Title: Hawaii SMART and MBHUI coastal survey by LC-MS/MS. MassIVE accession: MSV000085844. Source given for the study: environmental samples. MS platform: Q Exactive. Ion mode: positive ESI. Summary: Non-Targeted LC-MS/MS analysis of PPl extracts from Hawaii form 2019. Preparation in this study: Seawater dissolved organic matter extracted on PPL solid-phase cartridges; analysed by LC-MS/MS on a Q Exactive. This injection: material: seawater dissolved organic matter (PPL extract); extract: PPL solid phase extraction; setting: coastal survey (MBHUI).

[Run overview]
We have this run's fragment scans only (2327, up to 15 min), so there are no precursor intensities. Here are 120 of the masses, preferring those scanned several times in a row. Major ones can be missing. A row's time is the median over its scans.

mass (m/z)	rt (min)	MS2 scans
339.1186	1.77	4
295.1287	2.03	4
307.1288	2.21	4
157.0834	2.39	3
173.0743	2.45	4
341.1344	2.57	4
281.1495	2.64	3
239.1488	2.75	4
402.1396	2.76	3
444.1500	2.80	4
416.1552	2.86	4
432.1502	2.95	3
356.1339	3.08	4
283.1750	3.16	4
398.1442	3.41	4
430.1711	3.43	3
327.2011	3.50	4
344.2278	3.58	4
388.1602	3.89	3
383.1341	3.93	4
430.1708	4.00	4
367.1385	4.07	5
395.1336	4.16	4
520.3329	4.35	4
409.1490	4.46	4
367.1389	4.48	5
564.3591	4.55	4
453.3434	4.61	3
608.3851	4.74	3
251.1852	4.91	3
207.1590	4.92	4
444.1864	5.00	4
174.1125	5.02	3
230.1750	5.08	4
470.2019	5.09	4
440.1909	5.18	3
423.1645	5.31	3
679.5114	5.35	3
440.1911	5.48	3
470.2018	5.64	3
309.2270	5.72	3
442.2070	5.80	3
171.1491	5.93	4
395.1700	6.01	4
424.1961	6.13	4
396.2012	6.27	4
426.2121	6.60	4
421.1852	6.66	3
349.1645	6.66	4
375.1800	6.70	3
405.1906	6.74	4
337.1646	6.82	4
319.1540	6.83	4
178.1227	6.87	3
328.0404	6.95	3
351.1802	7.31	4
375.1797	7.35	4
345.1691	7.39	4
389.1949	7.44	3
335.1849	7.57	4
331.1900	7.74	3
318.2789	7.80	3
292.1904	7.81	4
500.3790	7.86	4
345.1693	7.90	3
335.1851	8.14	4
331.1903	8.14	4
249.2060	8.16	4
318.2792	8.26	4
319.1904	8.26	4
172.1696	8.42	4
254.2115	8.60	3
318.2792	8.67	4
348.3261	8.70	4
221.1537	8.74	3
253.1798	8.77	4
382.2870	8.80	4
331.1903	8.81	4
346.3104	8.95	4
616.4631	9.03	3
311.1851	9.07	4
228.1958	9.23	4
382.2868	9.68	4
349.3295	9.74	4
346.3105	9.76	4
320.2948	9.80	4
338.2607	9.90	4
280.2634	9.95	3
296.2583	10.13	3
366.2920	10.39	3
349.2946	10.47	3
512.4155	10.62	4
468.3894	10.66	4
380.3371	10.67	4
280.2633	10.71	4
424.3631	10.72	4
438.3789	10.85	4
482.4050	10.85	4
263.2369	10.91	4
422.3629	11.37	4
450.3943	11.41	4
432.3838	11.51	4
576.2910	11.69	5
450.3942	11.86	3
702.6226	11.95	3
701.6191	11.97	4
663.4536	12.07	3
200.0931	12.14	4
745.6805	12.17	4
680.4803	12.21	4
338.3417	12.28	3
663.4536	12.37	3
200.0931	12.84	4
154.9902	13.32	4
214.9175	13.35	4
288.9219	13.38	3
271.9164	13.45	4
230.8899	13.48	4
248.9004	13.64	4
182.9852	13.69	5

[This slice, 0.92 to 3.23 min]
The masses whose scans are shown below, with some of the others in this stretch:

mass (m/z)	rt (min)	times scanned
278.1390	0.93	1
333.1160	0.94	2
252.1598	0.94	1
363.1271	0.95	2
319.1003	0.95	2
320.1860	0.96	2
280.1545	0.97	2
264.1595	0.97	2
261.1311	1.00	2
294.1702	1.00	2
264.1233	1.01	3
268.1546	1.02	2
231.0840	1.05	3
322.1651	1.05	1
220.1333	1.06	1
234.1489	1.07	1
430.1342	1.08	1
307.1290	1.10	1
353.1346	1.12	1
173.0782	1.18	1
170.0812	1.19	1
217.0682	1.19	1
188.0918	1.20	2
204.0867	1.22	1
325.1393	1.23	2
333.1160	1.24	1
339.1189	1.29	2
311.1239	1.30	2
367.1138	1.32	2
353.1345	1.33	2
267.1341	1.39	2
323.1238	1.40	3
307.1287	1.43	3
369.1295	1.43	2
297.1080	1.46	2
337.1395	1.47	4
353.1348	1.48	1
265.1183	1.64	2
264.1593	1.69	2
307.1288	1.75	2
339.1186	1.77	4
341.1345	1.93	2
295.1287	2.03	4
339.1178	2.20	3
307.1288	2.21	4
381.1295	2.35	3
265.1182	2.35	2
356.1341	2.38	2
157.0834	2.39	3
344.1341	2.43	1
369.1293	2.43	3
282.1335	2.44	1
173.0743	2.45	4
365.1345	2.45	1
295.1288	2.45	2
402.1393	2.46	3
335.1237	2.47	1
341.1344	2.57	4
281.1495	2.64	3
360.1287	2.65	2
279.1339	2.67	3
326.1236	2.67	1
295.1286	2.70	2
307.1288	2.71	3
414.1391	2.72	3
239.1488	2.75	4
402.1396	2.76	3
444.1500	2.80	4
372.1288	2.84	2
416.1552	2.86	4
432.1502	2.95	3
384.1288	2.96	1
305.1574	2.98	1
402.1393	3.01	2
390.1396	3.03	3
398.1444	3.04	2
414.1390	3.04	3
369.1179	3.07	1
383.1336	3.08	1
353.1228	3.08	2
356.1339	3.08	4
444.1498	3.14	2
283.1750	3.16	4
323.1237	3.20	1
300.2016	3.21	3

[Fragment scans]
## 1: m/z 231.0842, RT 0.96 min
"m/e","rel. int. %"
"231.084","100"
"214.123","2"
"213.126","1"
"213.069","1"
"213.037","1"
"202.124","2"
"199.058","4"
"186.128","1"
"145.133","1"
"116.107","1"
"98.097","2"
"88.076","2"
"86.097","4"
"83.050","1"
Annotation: Losses from the precursor: CH4O to 199.058. Fragments with one fitting formula: 88.076 C4H10NO+. Formula: undetermined. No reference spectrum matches.

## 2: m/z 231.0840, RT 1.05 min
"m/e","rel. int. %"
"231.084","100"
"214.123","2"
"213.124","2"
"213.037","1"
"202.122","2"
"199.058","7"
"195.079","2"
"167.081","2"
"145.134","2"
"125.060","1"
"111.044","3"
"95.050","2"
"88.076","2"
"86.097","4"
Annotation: Losses from the precursor: CH4O to 199.058. Fragments with one fitting formula: 95.050 C6H7O+, 88.076 C4H10NO+. Formula: undetermined. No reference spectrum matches.

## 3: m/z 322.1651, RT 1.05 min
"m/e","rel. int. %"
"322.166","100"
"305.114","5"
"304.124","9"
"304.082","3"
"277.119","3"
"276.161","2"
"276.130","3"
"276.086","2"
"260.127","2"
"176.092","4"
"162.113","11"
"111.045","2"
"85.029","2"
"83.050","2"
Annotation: Ion formula probably C17H24NO5+.
Annotated peaks:
- 83.050 C5H7O+
- 85.029 C4H5O2+
- 111.045 C6H7O2+
- 162.113 C7H16NO3+ (C10H8O2 lost)
- 176.092 C7H14NO4+ (C10H10O lost)
- 276.161 C16H22NO3+ (CH2O2 lost)
- 322.166 C17H24NO5+ (precursor)

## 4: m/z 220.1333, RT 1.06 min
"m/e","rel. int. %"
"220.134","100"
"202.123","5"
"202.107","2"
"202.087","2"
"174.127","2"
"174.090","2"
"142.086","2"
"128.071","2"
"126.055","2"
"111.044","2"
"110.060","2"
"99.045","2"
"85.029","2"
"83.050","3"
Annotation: Ion formula C13H18NO2+; adduct and structure open.
Annotated peaks:
- 83.050 C5H7O+ (C8H11NO lost)
- 85.029 C4H5O2+ (C9H13N lost)
- 99.045 C5H7O2+ (C8H11N lost)
- 110.060 C6H8NO+ (C7H10O lost)
- 111.044 C6H7O2+ (C7H11N lost)
- 126.055 C6H8NO2+ (C7H10 lost)
- 128.071 C6H10NO2+ (C7H8 lost)
- 142.086 C7H12NO2+ (C6H6 lost)
- 174.127 C12H16N+ (CH2O2 lost)
- 202.123 C13H16NO+ (H2O lost)
- 220.134 C13H18NO2+ (precursor)

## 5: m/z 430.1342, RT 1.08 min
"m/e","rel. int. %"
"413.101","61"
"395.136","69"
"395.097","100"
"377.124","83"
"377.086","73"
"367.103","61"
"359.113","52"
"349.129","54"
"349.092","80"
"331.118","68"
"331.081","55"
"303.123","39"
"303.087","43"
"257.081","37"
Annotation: C18H24NO11+; most likely C18H20O11 as [M+NH4]+. No structure assigned.
Annotated peaks:
- 257.081 C15H13O4+
- 303.087 C16H15O6+
- 303.123 C17H19O5+ (CH5NO6 lost)
- 331.081 C17H15O7+
- 349.092 C17H17O8+
- 367.103 C17H19O9+ (CH5NO2 lost)
- 395.097 C18H19O10+ (H2O + NH3 lost)

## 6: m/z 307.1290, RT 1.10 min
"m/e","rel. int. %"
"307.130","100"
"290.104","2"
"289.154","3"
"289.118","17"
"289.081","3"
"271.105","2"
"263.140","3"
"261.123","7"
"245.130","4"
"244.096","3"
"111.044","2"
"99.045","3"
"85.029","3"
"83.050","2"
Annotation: Ion formula C15H19N2O5+; adduct and structure open.
Annotated peaks:
- 83.050 C5H7O+
- 85.029 C4H5O2+
- 99.045 C5H7O2+
- 111.044 C6H7O2+ (C9H12N2O3 lost)
- 245.130 C14H17N2O2+ (CH2O3 lost)
- 261.123 C14H17N2O3+ (CH2O2 lost)
- 263.140 C14H19N2O3+ (CO2 lost)
- 290.104 C15H16NO5+ (NH3 lost)
- 307.130 C15H19N2O5+ (precursor)

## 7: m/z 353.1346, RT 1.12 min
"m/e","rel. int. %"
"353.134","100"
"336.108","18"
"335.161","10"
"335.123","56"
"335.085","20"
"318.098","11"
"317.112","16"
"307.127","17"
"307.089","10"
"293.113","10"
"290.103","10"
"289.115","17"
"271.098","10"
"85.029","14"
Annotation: Ion formula probably C16H21N2O7+.

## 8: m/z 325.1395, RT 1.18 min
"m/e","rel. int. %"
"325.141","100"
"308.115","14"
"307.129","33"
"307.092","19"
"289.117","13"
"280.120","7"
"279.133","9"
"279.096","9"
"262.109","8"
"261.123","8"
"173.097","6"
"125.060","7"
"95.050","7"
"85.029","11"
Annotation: C15H21N2O6+; most likely C15H20N2O6 as [M+H]+. No structure assigned.
Annotated peaks:
- 85.029 C4H5O2+
- 95.050 C6H7O+
- 125.060 C7H9O2+
- 173.097 C12H13O+ (C3H8N2O5 lost)
- 262.109 C14H16NO4+ (CH5NO2 lost)
- 280.120 C14H18NO5+ (CH3NO lost)
- 308.115 C15H18NO6+ (NH3 lost)
- 325.141 C15H21N2O6+ (precursor)

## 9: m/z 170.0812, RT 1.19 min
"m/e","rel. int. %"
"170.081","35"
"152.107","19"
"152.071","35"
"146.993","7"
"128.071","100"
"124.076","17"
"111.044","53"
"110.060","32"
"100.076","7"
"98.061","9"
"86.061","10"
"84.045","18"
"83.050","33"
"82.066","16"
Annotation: Ion formula C8H12NO3+; adduct and structure open.
Annotated peaks:
- 82.066 C5H8N+ (C3H4O3 lost)
- 83.050 C5H7O+ (C3H5NO2 lost)
- 84.045 C4H6NO+ (C4H6O2 lost)
- 86.061 C4H8NO+ (C4H4O2 lost)
- 98.061 C5H8NO+ (C3H4O2 lost)
- 100.076 C5H10NO+ (C3H2O2 lost)
- 110.060 C6H8NO+ (C2H4O2 lost)
- 111.044 C6H7O2+ (C2H5NO lost)
- 124.076 C7H10NO+ (CH2O2 lost)
- 128.071 C6H10NO2+ (C2H2O lost)
- 152.071 C8H10NO2+ (H2O lost)
- 170.081 C8H12NO3+ (precursor)

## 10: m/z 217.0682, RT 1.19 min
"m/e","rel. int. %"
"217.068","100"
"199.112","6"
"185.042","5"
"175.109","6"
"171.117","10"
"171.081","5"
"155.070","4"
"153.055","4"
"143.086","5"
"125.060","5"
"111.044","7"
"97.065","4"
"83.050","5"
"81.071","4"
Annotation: Ion formula probably C7H14NaO6+. This scan alone may not settle the call.

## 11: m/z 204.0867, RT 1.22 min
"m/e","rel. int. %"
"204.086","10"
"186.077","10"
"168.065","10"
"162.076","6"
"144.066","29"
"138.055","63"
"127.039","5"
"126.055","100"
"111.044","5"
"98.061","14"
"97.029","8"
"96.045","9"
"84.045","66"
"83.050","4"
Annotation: Ion formula C8H14NO5+; adduct and structure open.
Annotated peaks:
- 83.050 C5H7O+ (C3H7NO4 lost)
- 84.045 C4H6NO+ (C4H8O4 lost)
- 96.045 C5H6NO+ (C3H8O4 lost)
- 97.029 C5H5O2+ (C3H9NO3 lost)
- 98.061 C5H8NO+ (C3H6O4 lost)
- 111.044 C6H7O2+ (C2H7NO3 lost)
- 126.055 C6H8NO2+ (C2H6O3 lost)
- 127.039 C6H7O3+ (C2H7NO2 lost)
- 138.055 C7H8NO2+
- 144.066 C6H10NO3+ (C2H4O2 lost)
- 162.076 C6H12NO4+ (C2H2O lost)
- 168.065 C8H10NO3+ (2 H2O lost)
- 186.077 C8H12NO4+ (H2O lost)
- 204.086 C8H14NO5+ (precursor)

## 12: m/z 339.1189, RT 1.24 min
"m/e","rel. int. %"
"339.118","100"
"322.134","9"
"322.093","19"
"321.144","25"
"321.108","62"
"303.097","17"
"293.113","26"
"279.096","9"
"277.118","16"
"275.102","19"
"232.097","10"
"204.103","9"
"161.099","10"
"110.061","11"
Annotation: C15H19N2O7+; most likely C15H18N2O7 as [M+H]+. No structure assigned.

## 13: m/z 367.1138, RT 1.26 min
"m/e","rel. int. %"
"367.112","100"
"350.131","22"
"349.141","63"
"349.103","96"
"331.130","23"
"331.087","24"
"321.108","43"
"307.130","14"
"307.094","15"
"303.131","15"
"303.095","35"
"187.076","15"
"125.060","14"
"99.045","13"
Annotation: Losses from the precursor: C2H4O2 to 307.094. Fragments with one fitting formula: 125.060 C7H9O2+, 99.045 C5H7O2+. Formula: undetermined. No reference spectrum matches.

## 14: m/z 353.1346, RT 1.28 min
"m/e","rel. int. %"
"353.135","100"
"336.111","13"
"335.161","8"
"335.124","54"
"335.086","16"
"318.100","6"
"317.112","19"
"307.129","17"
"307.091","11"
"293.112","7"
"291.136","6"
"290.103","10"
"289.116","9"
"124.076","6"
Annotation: Ion formula probably C16H21N2O7+.

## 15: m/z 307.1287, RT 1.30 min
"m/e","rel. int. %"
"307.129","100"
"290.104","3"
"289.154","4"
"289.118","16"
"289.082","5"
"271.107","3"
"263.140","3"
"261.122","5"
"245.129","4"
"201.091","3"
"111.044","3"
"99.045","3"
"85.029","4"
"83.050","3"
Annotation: Ion formula probably C15H19N2O5+.
Annotated peaks:
- 83.050 C5H7O+
- 85.029 C4H5O2+
- 99.045 C5H7O2+
- 111.044 C6H7O2+ (C9H12N2O3 lost)
- 201.091 C13H13O2+ (C2H6N2O3 lost)
- 245.129 C14H17N2O2+ (CH2O3 lost)
- 263.140 C14H19N2O3+ (CO2 lost)
- 289.118 C15H17N2O4+ (H2O lost)
- 290.104 C15H16NO5+ (NH3 lost)
- 307.129 C15H19N2O5+ (precursor)

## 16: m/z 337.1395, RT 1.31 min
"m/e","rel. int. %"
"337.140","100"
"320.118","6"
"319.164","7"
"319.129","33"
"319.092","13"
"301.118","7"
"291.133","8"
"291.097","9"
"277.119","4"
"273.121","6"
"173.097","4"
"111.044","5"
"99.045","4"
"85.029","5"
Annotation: Ion formula probably C16H21N2O6+.
Annotated peaks:
- 85.029 C4H5O2+
- 99.045 C5H7O2+
- 111.044 C6H7O2+
- 173.097 C12H13O+ (C4H8N2O5 lost)
- 273.121 C12H19NO6+•
- 277.119 C14H17N2O4+ (C2H4O2 lost)
- 319.129 C16H19N2O5+ (H2O lost)
- 337.140 C16H21N2O6+ (precursor)

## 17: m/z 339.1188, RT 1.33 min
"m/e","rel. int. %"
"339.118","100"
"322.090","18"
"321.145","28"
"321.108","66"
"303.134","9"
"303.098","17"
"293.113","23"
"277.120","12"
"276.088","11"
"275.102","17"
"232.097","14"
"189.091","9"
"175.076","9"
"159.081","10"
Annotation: Ion formula probably C15H19N2O7+.

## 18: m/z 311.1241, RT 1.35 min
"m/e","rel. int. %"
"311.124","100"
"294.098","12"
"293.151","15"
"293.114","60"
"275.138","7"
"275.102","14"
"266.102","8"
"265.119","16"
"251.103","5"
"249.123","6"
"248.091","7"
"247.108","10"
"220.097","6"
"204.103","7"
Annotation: C14H19N2O6+; most likely C14H18N2O6 as [M+H]+. No structure assigned.
Annotated peaks:
- 204.103 C12H14NO2+ (C2H5NO4 lost)
- 220.097 C12H14NO3+ (C2H5NO3 lost)
- 247.108 C13H15N2O3+ (CH2O2 + H2O lost)
- 251.103 C12H15N2O4+ (C2H4O2 lost)
- 265.119 C13H17N2O4+ (CH2O2 lost)
- 293.114 C14H17N2O5+ (H2O lost)
- 294.098 C14H16NO6+ (NH3 lost)
- 311.124 C14H19N2O6+ (precursor)

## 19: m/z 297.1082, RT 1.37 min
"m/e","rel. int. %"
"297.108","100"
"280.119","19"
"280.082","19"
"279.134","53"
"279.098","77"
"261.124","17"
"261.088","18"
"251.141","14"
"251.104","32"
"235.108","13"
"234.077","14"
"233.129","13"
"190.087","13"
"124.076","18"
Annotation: Ion formula probably C13H17N2O6+.
Annotated peaks:
- 124.076 C7H10NO+ (C6H7NO5 lost)
- 190.087 C11H12NO2+ (C2H5NO4 lost)
- 234.077 C12H12NO4+ (CH5NO2 lost)
- 235.108 C12H15N2O3+ (CH2O3 lost)
- 251.104 C12H15N2O4+ (CH2O2 lost)
- 261.088 C13H13N2O4+ (2 H2O lost)
- 279.098 C13H15N2O5+ (H2O lost)
- 280.082 C13H14NO6+ (NH3 lost)
- 297.108 C13H17N2O6+ (precursor)

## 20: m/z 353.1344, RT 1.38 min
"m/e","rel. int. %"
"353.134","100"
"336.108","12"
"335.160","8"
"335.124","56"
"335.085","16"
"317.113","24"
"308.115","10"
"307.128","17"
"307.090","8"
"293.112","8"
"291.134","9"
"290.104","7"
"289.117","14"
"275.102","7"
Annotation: Ion formula probably C16H21N2O7+.
Annotated peaks:
- 289.117 C12H19NO7+•
- 290.104 C15H16NO5+ (CH5NO2 lost)
- 291.134 C15H19N2O4+ (CH2O3 lost)
- 308.115 C15H18NO6+ (CH3NO lost)
- 335.124 C16H19N2O6+ (H2O lost)
- 353.134 C16H21N2O7+ (precursor)

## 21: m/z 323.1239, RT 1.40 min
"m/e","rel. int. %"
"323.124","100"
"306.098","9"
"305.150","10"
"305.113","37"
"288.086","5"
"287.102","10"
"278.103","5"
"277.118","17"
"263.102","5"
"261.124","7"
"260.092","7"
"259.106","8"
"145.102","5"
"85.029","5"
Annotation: Ion formula C15H19N2O6+; adduct and structure open.

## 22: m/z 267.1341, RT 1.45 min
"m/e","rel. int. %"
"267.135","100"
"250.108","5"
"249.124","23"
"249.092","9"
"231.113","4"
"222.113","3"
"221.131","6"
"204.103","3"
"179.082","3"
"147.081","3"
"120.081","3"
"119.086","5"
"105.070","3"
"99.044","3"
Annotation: Ion formula probably C13H19N2O4+.
Annotated peaks:
- 99.044 C5H7O2+ (C8H12N2O2 lost)
- 105.070 C8H9+ (C5H10N2O4 lost)
- 119.086 C9H11+ (C4H8N2O4 lost)
- 120.081 C8H10N+ (C5H9NO4 lost)
- 147.081 C10H11O+ (C3H8N2O3 lost)
- 179.082 C9H11N2O2+ (C4H8O2 lost)
- 204.103 C12H14NO2+ (CH5NO2 lost)
- 222.113 C12H16NO3+ (CH3NO lost)
- 231.113 C13H15N2O2+ (2 H2O lost)
- 249.124 C13H17N2O3+ (H2O lost)
- 250.108 C13H16NO4+ (NH3 lost)
- 267.135 C13H19N2O4+ (precursor)

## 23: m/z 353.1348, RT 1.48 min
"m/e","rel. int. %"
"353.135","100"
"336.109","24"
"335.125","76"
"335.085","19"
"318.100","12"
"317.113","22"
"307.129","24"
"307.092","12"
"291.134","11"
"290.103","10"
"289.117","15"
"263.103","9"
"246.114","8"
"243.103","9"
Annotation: Ion formula probably C16H21N2O7+.
Annotated peaks:
- 243.103 C15H15O3+ (CH6N2O4 lost)
- 246.114 C14H16NO3+ (C2H5NO4 lost)
- 263.103 C13H15N2O4+ (C3H6O3 lost)
- 289.117 C12H19NO7+•
- 290.103 C15H16NO5+ (CH5NO2 lost)
- 291.134 C15H19N2O4+ (CH2O3 lost)
- 335.125 C16H19N2O6+ (H2O lost)
- 336.109 C16H18NO7+ (NH3 lost)
- 353.135 C16H21N2O7+ (precursor)

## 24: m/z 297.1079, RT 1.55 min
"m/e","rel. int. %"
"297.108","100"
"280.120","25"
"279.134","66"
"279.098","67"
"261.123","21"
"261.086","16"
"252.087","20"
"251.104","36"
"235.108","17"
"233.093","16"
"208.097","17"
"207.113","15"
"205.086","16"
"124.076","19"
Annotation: C13H17N2O6+; most likely C13H16N2O6 as [M+H]+. No structure assigned.
Annotated peaks:
- 124.076 C7H10NO+ (C6H7NO5 lost)
- 205.086 C12H13O3+ (CH4N2O3 lost)
- 207.113 C11H15N2O2+ (C2H2O4 lost)
- 208.097 C11H14NO3+ (C2H3NO3 lost)
- 233.093 C12H13N2O3+ (CH2O2 + H2O lost)
- 235.108 C12H15N2O3+ (CH2O3 lost)
- 251.104 C12H15N2O4+ (CH2O2 lost)
- 252.087 C12H14NO5+ (CH3NO lost)
- 279.098 C13H15N2O5+ (H2O lost)
- 297.108 C13H17N2O6+ (precursor)

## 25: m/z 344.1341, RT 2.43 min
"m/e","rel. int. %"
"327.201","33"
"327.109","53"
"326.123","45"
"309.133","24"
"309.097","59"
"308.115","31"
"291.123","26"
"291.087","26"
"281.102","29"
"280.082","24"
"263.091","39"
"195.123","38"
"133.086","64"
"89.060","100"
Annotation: Ion formula C15H22NO8+; adduct and structure open.
Annotated peaks:
- 89.060 C4H9O2+
- 133.086 C6H13O3+
- 280.082 C13H14NO6+
- 281.102 C14H17O6+ (CH5NO2 lost)
- 291.087 C15H15O6+ (2 H2O + NH3 lost)
- 308.115 C15H18NO6+ (2 H2O lost)
- 309.097 C15H17O7+ (H2O + NH3 lost)
- 327.109 C15H19O8+ (NH3 lost)

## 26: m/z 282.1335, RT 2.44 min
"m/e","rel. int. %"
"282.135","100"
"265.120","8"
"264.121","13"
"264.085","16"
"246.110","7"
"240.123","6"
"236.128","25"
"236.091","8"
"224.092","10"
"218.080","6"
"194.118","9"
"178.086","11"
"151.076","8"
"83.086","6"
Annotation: C14H20NO5+; most likely C14H19NO5 as [M+H]+. No structure assigned.
Annotated peaks:
- 83.086 C6H11+ (C8H9NO5 lost)
- 151.076 C9H11O2+ (C5H9NO3 lost)
- 178.086 C10H12NO2+ (C4H8O3 lost)
- 194.118 C11H16NO2+ (C3H4O3 lost)
- 224.092 C11H14NO4+ (C3H6O lost)
- 236.128 C13H18NO3+ (CH2O2 lost)
- 240.123 C12H18NO4+ (C2H2O lost)
- 282.135 C14H20NO5+ (precursor)

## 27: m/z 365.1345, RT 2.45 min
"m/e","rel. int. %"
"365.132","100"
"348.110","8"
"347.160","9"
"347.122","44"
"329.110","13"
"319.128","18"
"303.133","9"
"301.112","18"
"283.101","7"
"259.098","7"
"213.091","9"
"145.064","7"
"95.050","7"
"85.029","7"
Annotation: Losses from the precursor: NH3 to 348.110. Fragments with one fitting formula: 95.050 C6H7O+, 85.029 C4H5O2+. Formula: undetermined. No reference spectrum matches.

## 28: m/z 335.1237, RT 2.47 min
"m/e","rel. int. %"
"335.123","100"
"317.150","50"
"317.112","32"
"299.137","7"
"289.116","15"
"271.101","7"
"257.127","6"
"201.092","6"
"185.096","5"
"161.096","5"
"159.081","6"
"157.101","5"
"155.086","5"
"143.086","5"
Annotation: Ion formula probably C16H19N2O6+. This ion alone may not settle the call.

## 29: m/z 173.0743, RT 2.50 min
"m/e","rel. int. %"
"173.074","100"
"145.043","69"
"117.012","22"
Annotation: C7H13N2OS+; most likely C7H12N2OS as [M+H]+. No structure assigned.
Annotated peaks:
- 117.012 C3H5N2OS+ (C4H8 lost)
- 145.043 C5H9N2OS+ (C2H4 lost)
- 173.074 C7H13N2OS+ (precursor)

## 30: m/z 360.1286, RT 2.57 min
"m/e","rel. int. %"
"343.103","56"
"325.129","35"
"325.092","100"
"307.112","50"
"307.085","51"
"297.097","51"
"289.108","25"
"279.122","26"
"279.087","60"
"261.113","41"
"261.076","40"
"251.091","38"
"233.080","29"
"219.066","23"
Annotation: C15H22NO9+; most likely C15H18O9 as [M+NH4]+. No structure assigned.
Annotated peaks:
- 219.066 C12H11O4+
- 261.076 C14H13O5+
- 279.087 C14H15O6+
- 297.097 C14H17O7+ (CH5NO2 lost)
- 325.092 C15H17O8+ (H2O + NH3 lost)
- 343.103 C15H19O9+ (NH3 lost)

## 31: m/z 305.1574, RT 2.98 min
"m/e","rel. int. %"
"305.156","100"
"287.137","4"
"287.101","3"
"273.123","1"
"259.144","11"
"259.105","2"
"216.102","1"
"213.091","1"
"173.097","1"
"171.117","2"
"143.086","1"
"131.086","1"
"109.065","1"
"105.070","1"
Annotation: Fragments with one fitting formula: 171.117 C13H15+, 143.086 C11H11+, 131.086 C10H11+, 109.065 C7H9O+, 105.070 C8H9+. Formula: undetermined. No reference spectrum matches.

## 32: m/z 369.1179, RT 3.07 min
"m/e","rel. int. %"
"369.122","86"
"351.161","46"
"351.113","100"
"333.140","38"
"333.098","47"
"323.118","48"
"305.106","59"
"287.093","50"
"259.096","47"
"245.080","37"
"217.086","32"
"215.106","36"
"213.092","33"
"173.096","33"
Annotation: Losses from the precursor: 2 H2O to 333.098. Formula: undetermined. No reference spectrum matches.

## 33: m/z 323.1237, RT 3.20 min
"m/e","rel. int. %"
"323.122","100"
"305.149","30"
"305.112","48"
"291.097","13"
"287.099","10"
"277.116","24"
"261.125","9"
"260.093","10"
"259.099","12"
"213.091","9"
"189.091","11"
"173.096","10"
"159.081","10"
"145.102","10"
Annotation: Losses from the precursor: CH4O to 291.097. Formula: undetermined. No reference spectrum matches.

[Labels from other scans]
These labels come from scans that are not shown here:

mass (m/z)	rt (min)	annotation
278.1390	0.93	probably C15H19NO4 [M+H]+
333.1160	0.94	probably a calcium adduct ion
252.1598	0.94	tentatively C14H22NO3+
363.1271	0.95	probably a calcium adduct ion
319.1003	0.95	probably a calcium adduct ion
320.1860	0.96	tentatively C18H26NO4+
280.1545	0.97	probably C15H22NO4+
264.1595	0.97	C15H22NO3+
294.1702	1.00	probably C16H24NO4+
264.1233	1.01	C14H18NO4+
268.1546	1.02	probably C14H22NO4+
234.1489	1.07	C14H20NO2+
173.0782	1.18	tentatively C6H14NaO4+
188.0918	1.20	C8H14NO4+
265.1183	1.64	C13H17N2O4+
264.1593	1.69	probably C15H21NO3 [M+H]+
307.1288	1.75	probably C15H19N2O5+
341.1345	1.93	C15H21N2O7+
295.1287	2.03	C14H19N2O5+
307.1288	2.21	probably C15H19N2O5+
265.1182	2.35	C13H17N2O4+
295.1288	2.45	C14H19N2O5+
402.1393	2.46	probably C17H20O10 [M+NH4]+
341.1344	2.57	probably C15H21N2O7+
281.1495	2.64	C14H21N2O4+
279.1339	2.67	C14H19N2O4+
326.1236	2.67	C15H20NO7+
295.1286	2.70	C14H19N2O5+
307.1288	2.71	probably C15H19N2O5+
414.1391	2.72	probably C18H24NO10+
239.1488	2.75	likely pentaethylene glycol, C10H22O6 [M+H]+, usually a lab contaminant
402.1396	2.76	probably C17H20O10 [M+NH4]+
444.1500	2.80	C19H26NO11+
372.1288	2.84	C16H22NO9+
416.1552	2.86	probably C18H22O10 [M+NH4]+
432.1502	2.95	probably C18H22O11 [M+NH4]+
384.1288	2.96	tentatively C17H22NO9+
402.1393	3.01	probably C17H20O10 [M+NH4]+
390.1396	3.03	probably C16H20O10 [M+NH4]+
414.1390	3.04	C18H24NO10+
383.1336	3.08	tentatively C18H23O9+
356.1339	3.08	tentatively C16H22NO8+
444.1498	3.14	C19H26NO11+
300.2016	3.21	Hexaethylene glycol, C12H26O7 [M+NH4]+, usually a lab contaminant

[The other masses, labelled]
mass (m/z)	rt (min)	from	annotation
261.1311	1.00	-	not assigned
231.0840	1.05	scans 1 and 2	not assigned
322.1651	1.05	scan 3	tentatively C17H24NO5+
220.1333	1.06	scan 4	C13H18NO2+
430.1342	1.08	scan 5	probably C18H20O11 [M+NH4]+
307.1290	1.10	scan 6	C15H19N2O5+
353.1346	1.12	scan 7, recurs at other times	tentatively C16H21N2O7+ (perhaps background, or a peak's tail)
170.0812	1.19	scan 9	C8H12NO3+
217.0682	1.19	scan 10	tentatively C7H14NaO6+
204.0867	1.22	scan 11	C8H14NO5+
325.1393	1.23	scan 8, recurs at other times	probably C15H20N2O6 [M+H]+ (perhaps background, or a peak's tail)
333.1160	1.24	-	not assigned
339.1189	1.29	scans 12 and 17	probably C15H18N2O7 [M+H]+
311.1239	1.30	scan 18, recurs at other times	probably C14H18N2O6 [M+H]+ (perhaps background, or a peak's tail)
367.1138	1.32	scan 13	not assigned
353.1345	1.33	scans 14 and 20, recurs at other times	tentatively C16H21N2O7+ (perhaps background, or a peak's tail)
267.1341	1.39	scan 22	tentatively C13H19N2O4+
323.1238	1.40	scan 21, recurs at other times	probably C15H19N2O6+ (perhaps background, or a peak's tail)
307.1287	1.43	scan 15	tentatively C15H19N2O5+
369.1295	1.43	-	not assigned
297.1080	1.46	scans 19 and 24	probably C13H16N2O6 [M+H]+
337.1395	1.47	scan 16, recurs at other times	tentatively C16H21N2O6+ (perhaps background, or a peak's tail)
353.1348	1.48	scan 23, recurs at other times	tentatively C16H21N2O7+ (perhaps background, or a peak's tail)
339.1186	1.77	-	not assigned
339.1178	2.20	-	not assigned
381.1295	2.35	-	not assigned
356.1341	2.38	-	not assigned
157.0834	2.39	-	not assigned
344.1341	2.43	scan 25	C15H22NO8+
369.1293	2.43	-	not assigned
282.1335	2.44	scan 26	probably C14H19NO5 [M+H]+
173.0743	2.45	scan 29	probably C7H12N2OS [M+H]+
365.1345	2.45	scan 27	not assigned
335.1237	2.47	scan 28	tentatively C16H19N2O6+
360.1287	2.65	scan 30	probably C15H18O9 [M+NH4]+
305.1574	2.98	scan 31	not assigned
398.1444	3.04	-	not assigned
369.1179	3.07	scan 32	not assigned
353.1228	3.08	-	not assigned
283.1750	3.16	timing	probably [M+H]+ of the molecule that gives 300.2016 (Hexaethylene glycol), usually a lab contaminant
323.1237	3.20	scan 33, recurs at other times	not assigned (perhaps background, or a peak's tail)

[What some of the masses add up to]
- At 3.21 min, 2 masses probably come from one molecule, Hexaethylene glycol (C12H26O7), usually a lab contaminant: 300.2016 [M+NH4]+ and 283.1750 [M+H]+.